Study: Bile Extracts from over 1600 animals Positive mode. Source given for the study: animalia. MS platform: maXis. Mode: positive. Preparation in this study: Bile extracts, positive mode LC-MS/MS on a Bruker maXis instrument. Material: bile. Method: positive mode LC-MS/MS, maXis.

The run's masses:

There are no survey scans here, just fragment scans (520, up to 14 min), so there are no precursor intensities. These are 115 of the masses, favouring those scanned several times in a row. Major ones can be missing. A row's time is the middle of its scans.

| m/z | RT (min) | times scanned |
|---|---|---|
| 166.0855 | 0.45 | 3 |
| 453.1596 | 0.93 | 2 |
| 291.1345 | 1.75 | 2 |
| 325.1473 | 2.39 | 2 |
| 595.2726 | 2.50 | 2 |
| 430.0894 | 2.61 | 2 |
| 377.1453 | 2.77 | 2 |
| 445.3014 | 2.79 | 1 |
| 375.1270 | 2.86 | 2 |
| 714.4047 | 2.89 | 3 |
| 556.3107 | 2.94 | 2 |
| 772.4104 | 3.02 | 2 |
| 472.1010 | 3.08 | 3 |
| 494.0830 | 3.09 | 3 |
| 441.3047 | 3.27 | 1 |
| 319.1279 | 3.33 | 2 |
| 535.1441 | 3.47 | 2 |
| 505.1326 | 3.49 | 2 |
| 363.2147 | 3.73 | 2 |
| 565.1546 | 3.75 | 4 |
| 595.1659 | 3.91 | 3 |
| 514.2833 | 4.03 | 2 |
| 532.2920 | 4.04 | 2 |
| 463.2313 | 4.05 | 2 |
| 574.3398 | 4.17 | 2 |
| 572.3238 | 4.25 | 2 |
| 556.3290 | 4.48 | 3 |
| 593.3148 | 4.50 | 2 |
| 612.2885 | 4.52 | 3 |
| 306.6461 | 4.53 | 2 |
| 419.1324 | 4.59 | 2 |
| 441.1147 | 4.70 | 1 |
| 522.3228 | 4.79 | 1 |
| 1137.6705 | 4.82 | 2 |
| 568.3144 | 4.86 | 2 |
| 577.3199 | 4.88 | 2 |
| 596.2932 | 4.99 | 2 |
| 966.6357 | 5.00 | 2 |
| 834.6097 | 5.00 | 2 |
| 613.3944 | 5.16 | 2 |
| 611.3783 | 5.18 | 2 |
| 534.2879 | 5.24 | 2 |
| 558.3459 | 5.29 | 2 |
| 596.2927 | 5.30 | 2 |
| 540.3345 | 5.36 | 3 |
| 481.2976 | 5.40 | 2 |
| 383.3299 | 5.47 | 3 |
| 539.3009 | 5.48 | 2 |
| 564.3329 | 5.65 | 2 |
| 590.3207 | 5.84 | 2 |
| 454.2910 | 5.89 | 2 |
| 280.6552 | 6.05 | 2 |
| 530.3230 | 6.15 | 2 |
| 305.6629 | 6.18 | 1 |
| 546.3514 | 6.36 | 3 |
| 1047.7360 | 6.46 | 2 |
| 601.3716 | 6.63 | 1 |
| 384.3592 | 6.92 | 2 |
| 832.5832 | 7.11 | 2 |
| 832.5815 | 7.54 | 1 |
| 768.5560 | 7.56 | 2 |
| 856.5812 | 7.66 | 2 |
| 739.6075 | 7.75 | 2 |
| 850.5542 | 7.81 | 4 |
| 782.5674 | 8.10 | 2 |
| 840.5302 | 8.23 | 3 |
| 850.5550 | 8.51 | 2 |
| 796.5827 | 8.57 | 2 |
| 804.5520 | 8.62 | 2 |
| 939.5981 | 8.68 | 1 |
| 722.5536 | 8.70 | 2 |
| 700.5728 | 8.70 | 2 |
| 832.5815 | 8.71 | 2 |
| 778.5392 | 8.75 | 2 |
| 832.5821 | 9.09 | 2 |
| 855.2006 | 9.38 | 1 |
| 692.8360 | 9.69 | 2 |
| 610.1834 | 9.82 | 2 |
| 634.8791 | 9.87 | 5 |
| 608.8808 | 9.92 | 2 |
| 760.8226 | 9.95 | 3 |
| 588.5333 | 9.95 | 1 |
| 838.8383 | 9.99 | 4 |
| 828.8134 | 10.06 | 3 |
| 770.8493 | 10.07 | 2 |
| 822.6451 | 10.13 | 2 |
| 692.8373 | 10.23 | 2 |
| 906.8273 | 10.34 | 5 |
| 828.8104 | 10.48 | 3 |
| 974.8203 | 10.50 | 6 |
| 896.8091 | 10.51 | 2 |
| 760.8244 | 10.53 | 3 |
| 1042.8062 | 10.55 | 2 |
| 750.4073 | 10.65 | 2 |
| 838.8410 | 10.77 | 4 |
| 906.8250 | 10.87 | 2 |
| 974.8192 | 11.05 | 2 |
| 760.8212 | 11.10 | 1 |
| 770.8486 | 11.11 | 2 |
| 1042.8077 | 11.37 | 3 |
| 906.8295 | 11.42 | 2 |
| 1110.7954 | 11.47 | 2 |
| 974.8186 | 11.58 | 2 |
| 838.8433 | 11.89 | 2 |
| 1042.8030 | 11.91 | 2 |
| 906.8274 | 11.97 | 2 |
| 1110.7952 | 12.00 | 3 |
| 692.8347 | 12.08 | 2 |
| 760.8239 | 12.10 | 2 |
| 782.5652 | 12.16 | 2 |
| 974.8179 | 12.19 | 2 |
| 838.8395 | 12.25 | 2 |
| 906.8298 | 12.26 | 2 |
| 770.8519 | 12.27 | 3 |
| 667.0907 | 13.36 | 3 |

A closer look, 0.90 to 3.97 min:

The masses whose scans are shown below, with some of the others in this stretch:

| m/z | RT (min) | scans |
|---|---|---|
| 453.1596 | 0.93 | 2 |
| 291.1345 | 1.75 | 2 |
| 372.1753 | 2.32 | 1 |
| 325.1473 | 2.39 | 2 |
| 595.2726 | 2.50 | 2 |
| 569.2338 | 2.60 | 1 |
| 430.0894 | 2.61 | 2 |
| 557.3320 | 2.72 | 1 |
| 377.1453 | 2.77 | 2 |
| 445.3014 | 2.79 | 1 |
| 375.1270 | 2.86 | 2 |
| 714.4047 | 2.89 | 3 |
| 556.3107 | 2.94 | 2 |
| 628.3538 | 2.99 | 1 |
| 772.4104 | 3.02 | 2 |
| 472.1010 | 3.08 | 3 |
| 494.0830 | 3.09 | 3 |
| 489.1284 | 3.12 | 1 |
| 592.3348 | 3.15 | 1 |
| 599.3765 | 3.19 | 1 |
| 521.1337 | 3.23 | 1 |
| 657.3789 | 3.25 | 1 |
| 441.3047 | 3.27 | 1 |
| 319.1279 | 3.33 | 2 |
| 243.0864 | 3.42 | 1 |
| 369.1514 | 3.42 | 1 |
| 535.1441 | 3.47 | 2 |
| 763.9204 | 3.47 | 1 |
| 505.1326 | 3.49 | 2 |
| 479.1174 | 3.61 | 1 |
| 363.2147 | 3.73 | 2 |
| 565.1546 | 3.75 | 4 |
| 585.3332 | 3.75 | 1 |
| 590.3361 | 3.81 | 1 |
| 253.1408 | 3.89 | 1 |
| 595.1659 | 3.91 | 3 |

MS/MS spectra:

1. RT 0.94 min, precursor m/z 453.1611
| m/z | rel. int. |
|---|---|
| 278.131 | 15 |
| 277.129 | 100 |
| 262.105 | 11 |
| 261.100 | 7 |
C19H25N4O9+; most likely C19H24N4O9 as [M+H]+. No structure assigned.
Annotated peaks: 277.129: C13H17N4O3+ (C6H8O6 lost); 261.100: C17H13N2O+

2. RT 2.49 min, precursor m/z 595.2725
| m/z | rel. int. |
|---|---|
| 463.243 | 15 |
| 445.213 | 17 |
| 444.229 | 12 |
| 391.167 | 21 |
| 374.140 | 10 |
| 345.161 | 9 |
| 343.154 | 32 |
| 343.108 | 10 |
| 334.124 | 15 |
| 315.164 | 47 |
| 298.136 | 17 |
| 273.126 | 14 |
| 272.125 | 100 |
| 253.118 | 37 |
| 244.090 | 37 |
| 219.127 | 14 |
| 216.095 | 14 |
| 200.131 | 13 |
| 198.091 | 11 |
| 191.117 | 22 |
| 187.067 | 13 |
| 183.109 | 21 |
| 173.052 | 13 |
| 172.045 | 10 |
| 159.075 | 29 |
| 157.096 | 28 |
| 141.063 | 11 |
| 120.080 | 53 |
By mass alone: 159.075 C6H11N2O3+, 120.080 C8H10N+. Formula: undetermined. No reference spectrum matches.

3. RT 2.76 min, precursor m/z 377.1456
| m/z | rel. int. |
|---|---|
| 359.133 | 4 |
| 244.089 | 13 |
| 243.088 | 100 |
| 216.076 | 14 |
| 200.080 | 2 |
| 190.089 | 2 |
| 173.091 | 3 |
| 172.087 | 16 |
Formula C17H20N4O6, ion [M+H]+. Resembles Riboflavin (c1c(C)c(C)cc2nc3c(=O)[nH]c(=O)nc-3n(CC(O)C(O)C(O)CO)c12) but not peak for peak; possibly an isomer.
Annotated peaks: 359.133: C17H19N4O5+ (H2O lost); 216.076: C11H10N3O2+ (C6H11NO4 lost); 200.080: C11H10N3O+ (C6H11NO5 lost); 172.087: C10H10N3+

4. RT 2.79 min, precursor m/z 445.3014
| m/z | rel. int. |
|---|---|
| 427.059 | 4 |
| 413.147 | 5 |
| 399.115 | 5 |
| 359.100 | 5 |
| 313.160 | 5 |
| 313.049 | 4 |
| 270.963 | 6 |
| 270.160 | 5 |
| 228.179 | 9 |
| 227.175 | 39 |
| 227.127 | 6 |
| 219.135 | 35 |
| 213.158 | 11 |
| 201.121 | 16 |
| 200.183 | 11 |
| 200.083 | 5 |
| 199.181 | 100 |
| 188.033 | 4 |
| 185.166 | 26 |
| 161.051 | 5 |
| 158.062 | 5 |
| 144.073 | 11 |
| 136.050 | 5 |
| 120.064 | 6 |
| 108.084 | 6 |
C21H41N4O6+; most likely C21H40N4O6 as [M+H]+. No structure assigned.
Annotated peaks: 227.175: C12H23N2O2+; 227.127: C12H19O4+; 219.135: C12H17N3O+•; 213.158: C11H21N2O2+; 199.181: C11H23N2O+; 188.033: C10H6NO3+; 136.050: C6H6N3O+; 120.064: C4H10NO3+

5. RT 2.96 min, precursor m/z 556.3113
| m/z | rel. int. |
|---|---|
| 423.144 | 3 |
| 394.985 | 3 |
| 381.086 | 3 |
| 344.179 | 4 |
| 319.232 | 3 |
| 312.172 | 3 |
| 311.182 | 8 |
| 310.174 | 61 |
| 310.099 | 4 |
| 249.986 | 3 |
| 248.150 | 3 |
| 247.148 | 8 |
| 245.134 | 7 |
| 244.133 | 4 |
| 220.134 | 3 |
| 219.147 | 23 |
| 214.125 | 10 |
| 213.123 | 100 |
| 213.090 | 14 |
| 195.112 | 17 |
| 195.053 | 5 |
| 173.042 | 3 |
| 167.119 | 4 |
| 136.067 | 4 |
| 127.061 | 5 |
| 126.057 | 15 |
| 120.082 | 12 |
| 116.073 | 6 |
C29H42N5O6+; most likely C29H41N5O6 as [M+H]+. No structure assigned.
Annotated peaks: 310.174: C15H24N3O4+; 247.148: C19H19+; 219.147: C13H19N2O+; 213.123: C10H17N2O3+; 213.090: C14H13O2+; 195.112: C10H15N2O2+
Chance of each structure for C29H41N5O6 [M+H]+: CC(C)C(NC(=O)C(N)Cc1ccccc1)C(=O)N1CCCC1C(=O)N1CCCC1C(=O)N1CCCC1C(=O)O (in silico), p=0.10; CC(C)C(N)C(=O)NC(Cc1ccccc1)C(=O)N1CCCC1C(=O)N1CCCC1C(=O)N1CCCC1C(=O)O (in silico), p=0.04; other, p=0.86

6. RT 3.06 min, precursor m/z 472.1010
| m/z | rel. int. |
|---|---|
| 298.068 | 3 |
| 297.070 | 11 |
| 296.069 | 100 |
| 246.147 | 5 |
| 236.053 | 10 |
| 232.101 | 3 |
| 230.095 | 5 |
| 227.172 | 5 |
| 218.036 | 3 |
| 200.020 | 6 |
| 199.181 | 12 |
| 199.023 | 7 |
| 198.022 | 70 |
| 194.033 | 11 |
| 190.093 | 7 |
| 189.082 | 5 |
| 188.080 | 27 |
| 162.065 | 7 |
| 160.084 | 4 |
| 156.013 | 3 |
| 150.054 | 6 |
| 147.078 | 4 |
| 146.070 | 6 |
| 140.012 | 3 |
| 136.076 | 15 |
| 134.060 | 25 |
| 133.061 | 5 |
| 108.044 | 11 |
C18H22N3O10S+; most likely C18H21N3O10S as [M+H]+. No structure assigned.
Annotated peaks: 296.069: C12H14N3O4S+ (C6H8O6 lost); 246.147: C15H20NO2+; 236.053: C15H10NS+; 198.022: C8H8NO3S+; 188.080: C10H10N3O+; 162.065: C8H8N3O+; 150.054: C8H8NO2+; 146.070: C8H8N3+; 136.076: C8H10NO+; 134.060: C8H8NO+; 133.061: C4H9N2O3+; 108.044: C6H6NO+
Chance of each structure for C18H21N3O10S [M+H]+: CC(=O)Nc1ccc(S(=O)(=O)N(c2cc(C)on2)C2OC(C(=O)O)C(O)C(O)C2O)cc1 (in silico), p=0.18; CC(=O)Nc1ccc(S(=O)(=O)Nc2cc(CC3OC(C(=O)O)C(O)C(O)C3O)on2)cc1 (in silico), p=0.03; other, p=0.79

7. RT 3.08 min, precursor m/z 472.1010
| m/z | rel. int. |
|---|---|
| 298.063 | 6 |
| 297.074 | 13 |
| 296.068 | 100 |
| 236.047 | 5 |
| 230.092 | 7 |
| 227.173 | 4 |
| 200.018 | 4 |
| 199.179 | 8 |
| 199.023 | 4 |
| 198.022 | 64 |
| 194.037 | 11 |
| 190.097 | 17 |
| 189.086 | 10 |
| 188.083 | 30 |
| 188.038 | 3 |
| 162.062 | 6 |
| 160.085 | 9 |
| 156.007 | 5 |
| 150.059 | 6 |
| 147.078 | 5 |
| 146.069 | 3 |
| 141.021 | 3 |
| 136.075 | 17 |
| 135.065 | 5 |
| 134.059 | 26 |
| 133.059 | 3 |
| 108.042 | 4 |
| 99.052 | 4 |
C18H22N3O10S+; most likely C18H21N3O10S as [M+H]+. No structure assigned.
Annotated peaks: 298.063: C15H12N3O2S+; 296.068: C12H14N3O4S+ (C6H8O6 lost); 230.092: C12H12N3O2+; 198.022: C8H8NO3S+; 194.037: C8H8N3OS+; 190.097: C10H12N3O+; 188.083: C12H12O2+•; 150.059: C5H12NO2S+; 136.075: C8H10NO+; 134.059: C8H8NO+
Chance of each structure for C18H21N3O10S [M+H]+: CC(=O)Nc1ccc(S(=O)(=O)N(c2cc(C)on2)C2OC(C(=O)O)C(O)C(O)C2O)cc1 (in silico), p=0.18; CC(=O)Nc1ccc(S(=O)(=O)Nc2cc(CC3OC(C(=O)O)C(O)C(O)C3O)on2)cc1 (in silico), p=0.03; other, p=0.79

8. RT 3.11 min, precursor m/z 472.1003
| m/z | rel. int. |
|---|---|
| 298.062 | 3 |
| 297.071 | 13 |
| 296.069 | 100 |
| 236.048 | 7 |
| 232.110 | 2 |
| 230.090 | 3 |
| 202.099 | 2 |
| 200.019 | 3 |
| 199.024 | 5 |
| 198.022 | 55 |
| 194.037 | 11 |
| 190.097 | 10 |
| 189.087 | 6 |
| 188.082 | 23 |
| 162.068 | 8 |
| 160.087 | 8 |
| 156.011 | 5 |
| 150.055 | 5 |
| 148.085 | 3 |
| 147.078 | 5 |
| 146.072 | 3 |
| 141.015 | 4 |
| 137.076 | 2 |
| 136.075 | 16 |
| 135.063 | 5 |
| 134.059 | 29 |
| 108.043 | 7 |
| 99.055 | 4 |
C18H22N3O10S+; most likely C18H21N3O10S as [M+H]+. No structure assigned.
Annotated peaks: 296.069: C12H14N3O4S+ (C6H8O6 lost); 198.022: C8H8NO3S+; 194.037: C8H8N3OS+; 190.097: C10H12N3O+; 188.082: C10H10N3O+; 162.068: C5H12N3OS+; 156.011: C6H6NO2S+; 150.055: C8H8NO2+; 136.075: C8H10NO+; 134.059: C8H8NO+
Chance of each structure for C18H21N3O10S [M+H]+: CC(=O)Nc1ccc(S(=O)(=O)N(c2cc(C)on2)C2OC(C(=O)O)C(O)C(O)C2O)cc1 (in silico), p=0.18; CC(=O)Nc1ccc(S(=O)(=O)Nc2cc(CC3OC(C(=O)O)C(O)C(O)C3O)on2)cc1 (in silico), p=0.03; other, p=0.79

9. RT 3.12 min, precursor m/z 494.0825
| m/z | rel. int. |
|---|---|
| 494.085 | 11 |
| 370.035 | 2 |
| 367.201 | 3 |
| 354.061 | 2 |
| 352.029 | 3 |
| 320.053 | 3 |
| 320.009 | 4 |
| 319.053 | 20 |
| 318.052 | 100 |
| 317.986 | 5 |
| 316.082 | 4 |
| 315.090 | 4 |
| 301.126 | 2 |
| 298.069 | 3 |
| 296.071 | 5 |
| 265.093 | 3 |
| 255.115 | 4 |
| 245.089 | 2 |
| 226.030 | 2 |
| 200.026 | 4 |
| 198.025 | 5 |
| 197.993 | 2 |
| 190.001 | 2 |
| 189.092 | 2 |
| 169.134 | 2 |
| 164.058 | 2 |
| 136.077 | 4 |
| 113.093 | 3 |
Appears at about the same time as scan 6, and together they fit one molecule, C18H21N3O10S, as [M+H]+ there and [M+Na]+ here. So this ion is probably C18H21N3NaO10S+.
Annotated peaks: 494.085: precursor; 318.052: C12H13N3NaO4S+ (C6H8O6 lost); 198.025: C4H8NO8+

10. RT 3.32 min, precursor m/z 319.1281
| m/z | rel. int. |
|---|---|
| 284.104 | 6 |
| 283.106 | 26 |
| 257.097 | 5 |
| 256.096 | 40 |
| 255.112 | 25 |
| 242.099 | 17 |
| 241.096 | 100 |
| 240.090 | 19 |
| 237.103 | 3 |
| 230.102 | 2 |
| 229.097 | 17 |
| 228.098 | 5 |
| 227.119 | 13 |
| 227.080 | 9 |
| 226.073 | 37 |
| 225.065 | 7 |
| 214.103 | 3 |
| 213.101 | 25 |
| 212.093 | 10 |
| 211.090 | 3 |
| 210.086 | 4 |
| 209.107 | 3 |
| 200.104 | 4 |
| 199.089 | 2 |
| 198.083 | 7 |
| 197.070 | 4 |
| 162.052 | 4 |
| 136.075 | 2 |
C16H19N2O5+; most likely C16H18N2O5 as [M+H]+. No structure assigned.
Annotated peaks: 283.106: C16H15N2O3+ (2 H2O lost); 256.096: C15H14NO3+ (CH5NO2 lost); 255.112: C15H15N2O2+ (CH2O2 + H2O lost); 241.096: C14H13N2O2+ (C2H6O3 lost); 229.097: C13H13N2O2+ (C3H6O3 lost); 227.080: C13H11N2O2+ (C3H8O3 lost); 226.073: C13H10N2O2+•; 225.065: C13H9N2O2+; 213.101: C13H13N2O+ (C3H6O4 lost); 212.093: C13H12N2O+•
Chance of each structure for C16H18N2O5 [M+H]+: C=CC1=C(C)C(O)(C=C2NC(=O)C(CCC(=O)O)=C2C)NC1=O, p=0.10; C=CC1=C(C)C(=O)NC1(O)C=C1NC(=O)C(CCC(=O)O)=C1C, p=0.08; C=CC1=C(C)C(=O)NC1=CC1(O)NC(=O)C(CCC(=O)O)=C1C, p=0.05; other, p=0.77

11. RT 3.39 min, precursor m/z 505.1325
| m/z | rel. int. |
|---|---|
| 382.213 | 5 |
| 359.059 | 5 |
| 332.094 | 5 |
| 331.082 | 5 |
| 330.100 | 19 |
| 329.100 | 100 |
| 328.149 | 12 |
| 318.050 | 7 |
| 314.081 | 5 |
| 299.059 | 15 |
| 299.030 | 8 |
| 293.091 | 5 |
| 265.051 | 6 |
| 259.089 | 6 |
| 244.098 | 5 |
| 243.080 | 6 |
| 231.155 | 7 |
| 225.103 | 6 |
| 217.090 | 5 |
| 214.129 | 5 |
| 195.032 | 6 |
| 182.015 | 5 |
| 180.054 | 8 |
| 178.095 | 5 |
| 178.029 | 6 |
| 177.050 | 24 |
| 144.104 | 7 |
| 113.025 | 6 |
The ion is C24H25O12+.
Annotated peaks: 359.059: C14H15O11+ (C10H10O lost); 331.082: C17H15O7+ (C7H10O5 lost); 329.100: C18H17O6+ (C6H8O6 lost); 299.059: C9H15O11+; 243.080: C18H11O+

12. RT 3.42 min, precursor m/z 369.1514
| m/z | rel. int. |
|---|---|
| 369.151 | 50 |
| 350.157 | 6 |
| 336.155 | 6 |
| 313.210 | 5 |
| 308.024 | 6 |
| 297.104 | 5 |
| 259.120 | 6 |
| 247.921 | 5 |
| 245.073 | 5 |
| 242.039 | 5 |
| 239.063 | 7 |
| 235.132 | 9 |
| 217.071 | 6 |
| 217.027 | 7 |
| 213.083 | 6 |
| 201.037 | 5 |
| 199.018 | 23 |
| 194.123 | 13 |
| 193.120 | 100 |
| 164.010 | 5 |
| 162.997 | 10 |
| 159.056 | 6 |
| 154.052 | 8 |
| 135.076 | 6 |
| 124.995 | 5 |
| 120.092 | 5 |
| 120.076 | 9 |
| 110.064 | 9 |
Tentative composition C16H26NaO8+.
Annotated peaks: 369.151: precursor; 235.132: C14H19O3+; 217.071: C9H13O6+ (C7H13NaO2 lost); 201.037: C6H10NaO6+ (C10H16O2 lost); 193.120: C10H18NaO2+ (C6H8O6 lost)

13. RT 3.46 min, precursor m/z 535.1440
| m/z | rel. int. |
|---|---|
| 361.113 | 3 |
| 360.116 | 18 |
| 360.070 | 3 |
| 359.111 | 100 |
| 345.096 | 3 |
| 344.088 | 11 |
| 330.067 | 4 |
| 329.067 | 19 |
C25H27O13+; most likely C25H26O13 as [M+H]+. No structure assigned.
Annotated peaks: 359.111: C19H19O7+ (C6H8O6 lost); 344.088: C18H16O7+•

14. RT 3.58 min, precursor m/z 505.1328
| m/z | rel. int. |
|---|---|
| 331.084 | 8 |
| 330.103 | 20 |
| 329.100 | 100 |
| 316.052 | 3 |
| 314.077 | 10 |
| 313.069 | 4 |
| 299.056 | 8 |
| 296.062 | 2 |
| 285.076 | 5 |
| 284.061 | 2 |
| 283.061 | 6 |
C24H25O12+; most likely C24H24O12 as [M+H]+. No structure assigned.
Annotated peaks: 329.100: C18H17O6+ (C6H8O6 lost); 314.077: C17H14O6+•; 285.076: C16H13O5+; 283.061: C16H11O5+

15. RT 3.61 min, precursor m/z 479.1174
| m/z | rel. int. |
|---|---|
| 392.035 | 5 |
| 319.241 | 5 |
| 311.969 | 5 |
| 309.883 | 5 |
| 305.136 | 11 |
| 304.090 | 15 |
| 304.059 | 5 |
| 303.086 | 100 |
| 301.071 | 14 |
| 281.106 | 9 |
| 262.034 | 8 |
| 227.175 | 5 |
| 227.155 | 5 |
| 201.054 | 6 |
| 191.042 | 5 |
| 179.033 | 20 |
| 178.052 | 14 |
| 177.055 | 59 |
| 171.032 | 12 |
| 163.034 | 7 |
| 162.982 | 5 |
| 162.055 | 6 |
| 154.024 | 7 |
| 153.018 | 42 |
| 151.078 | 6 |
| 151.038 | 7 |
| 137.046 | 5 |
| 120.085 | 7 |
The ion is C22H23O12+. Class: Flavonoids.
Annotated peaks: 303.086: C16H15O6+ (C6H8O6 lost); 301.071: C16H13O6+ (C6H10O6 lost); 201.054: C12H9O3+; 179.033: C9H7O4+; 177.055: C10H9O3+; 153.018: C7H5O4+; 151.038: C8H7O3+

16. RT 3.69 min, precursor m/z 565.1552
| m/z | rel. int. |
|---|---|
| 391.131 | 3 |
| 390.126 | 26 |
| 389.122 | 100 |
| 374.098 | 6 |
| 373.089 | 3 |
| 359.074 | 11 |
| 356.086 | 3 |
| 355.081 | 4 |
C26H29O14+; most likely C26H28O14 as [M+H]+. No structure assigned.
Annotated peaks: 389.122: C20H21O8+ (C6H8O6 lost); 359.074: C18H15O8+

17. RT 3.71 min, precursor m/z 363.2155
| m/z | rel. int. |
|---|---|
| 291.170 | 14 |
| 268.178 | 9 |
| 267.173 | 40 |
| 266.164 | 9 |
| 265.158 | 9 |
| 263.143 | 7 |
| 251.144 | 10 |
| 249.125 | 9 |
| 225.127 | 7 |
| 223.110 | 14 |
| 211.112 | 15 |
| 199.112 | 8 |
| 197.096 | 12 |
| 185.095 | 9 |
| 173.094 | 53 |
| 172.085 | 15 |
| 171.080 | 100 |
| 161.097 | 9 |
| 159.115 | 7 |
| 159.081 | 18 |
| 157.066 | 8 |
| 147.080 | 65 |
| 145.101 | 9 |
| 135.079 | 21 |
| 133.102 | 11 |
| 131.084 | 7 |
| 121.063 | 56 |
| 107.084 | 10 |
[M+H]+ of 20beta-Dihydroprednisolone (C21H30O5); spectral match. CC12C=CC(=O)C=C1CCC1C2C(O)CC2(C)C1CCC2(O)C(O)CO.
Annotated peaks: 267.173: C19H23O+; 265.158: C19H21O+; 263.143: C19H19O+; 249.125: C18H17O+; 197.096: C14H13O+; 185.095: C13H13O+ (C8H18O4 lost); 171.080: C12H11O+ (C9H20O4 lost); 159.081: C11H11O+; 147.080: C10H11O+; 145.101: C11H13+; 131.084: C10H11+; 121.063: C8H9O+

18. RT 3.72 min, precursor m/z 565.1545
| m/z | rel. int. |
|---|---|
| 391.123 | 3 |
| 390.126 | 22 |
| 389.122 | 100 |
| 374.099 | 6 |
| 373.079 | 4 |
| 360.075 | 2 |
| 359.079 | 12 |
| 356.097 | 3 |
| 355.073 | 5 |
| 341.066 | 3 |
C26H29O14+; most likely C26H28O14 as [M+H]+. No structure assigned.
Annotated peaks: 389.122: C20H21O8+ (C6H8O6 lost); 359.079: C11H19O13+

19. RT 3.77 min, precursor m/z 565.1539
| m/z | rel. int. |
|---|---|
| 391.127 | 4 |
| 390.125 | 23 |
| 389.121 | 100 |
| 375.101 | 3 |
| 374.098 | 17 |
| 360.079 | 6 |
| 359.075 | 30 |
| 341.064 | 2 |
C26H29O14+; most likely C26H28O14 as [M+H]+. No structure assigned. Class: Flavonoids.
Annotated peaks: 389.121: C20H21O8+ (C6H8O6 lost); 374.098: C19H18O8+•; 359.075: C18H15O8+

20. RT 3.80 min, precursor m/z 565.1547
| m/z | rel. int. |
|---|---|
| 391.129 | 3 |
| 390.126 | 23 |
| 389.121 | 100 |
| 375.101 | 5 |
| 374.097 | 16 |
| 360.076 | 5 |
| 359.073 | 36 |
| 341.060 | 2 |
C26H29O14+; most likely C26H28O14 as [M+H]+. No structure assigned.
Annotated peaks: 389.121: C20H21O8+ (C6H8O6 lost); 374.097: C19H18O8+•; 359.073: C18H15O8+

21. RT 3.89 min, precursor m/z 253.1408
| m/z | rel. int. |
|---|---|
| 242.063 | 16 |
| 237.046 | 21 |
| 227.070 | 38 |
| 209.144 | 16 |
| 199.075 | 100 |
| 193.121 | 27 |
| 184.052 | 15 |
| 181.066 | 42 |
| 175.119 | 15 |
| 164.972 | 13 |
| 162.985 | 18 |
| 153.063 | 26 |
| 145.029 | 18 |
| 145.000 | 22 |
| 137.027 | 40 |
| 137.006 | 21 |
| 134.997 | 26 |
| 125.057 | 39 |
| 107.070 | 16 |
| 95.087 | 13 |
Tentative composition C14H21O4+. A better scan would help confirm this. Much of the strong signal is not assigned to this ion.

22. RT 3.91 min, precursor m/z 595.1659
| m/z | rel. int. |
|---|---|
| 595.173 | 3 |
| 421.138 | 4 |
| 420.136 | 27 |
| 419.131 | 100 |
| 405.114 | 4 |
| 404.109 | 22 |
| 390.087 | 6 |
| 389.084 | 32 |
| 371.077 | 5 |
The ion is C27H31O15+. Class: Flavonoids.
Annotated peaks: 419.131: C21H23O9+ (C6H8O6 lost); 404.109: C20H20O9+•; 389.084: C19H17O9+; 371.077: C19H15O8+

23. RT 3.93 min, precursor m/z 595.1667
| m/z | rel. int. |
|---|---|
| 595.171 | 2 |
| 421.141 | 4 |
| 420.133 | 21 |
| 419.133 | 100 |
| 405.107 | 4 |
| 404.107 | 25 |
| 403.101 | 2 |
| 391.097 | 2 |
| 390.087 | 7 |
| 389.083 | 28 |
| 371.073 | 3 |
The ion is C27H31O15+.
Annotated peaks: 419.133: C21H23O9+ (C6H8O6 lost); 404.107: C20H20O9+•; 389.083: C19H17O9+

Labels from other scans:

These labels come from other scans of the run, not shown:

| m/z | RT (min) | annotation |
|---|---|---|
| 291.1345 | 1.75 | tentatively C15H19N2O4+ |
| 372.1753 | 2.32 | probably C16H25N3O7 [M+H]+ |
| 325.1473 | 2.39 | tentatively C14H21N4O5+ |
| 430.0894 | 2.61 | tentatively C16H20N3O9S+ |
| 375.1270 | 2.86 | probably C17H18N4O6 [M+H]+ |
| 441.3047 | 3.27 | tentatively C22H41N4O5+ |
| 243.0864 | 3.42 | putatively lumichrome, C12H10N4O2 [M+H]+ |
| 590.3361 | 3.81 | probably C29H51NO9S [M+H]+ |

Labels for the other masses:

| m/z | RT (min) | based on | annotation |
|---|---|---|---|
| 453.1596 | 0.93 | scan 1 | probably C19H24N4O9 [M+H]+ |
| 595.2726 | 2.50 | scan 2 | unlabelled |
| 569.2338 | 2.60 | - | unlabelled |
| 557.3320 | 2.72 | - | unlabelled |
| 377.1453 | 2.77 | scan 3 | tentatively Riboflavin or an isomer, C17H20N4O6 [M+H]+ |
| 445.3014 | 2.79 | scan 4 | probably C21H40N4O6 [M+H]+ |
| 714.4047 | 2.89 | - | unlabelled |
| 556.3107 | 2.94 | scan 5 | probably C29H41N5O6 [M+H]+ |
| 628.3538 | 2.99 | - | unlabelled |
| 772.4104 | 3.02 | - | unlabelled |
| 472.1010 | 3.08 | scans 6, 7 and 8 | probably C18H21N3O10S [M+H]+ |
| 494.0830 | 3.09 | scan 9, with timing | probably [M+Na]+ of the molecule that gives 472.1010 (C18H21N3O10S) |
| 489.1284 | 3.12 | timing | probably [M+NH4]+ of the molecule that gives 472.1010 (C18H21N3O10S) |
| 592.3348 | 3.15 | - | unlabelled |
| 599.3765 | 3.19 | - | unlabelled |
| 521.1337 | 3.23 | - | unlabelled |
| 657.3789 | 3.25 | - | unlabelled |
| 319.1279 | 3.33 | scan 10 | probably C16H18N2O5 [M+H]+ |
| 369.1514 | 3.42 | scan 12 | tentatively C16H26NaO8+ |
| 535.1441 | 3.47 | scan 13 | probably C25H26O13 [M+H]+ |
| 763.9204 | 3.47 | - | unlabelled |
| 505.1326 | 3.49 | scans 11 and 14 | probably C24H24O12 [M+H]+ |
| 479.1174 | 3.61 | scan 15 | C22H23O12+ |
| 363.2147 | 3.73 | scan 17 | putatively 20beta-Dihydroprednisolone, C21H30O5 [M+H]+ |
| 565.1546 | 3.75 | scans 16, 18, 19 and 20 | probably C26H28O14 [M+H]+ |
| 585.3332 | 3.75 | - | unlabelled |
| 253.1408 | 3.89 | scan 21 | tentatively C14H21O4+ (the spectrum may be mixed) |
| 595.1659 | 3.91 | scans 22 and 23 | C27H31O15+ |

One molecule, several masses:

- At 3.08 min, 3 masses probably come from one molecule, C18H21N3O10S: 472.1010 [M+H]+, 494.0830 [M+Na]+ and 489.1284 [M+NH4]+.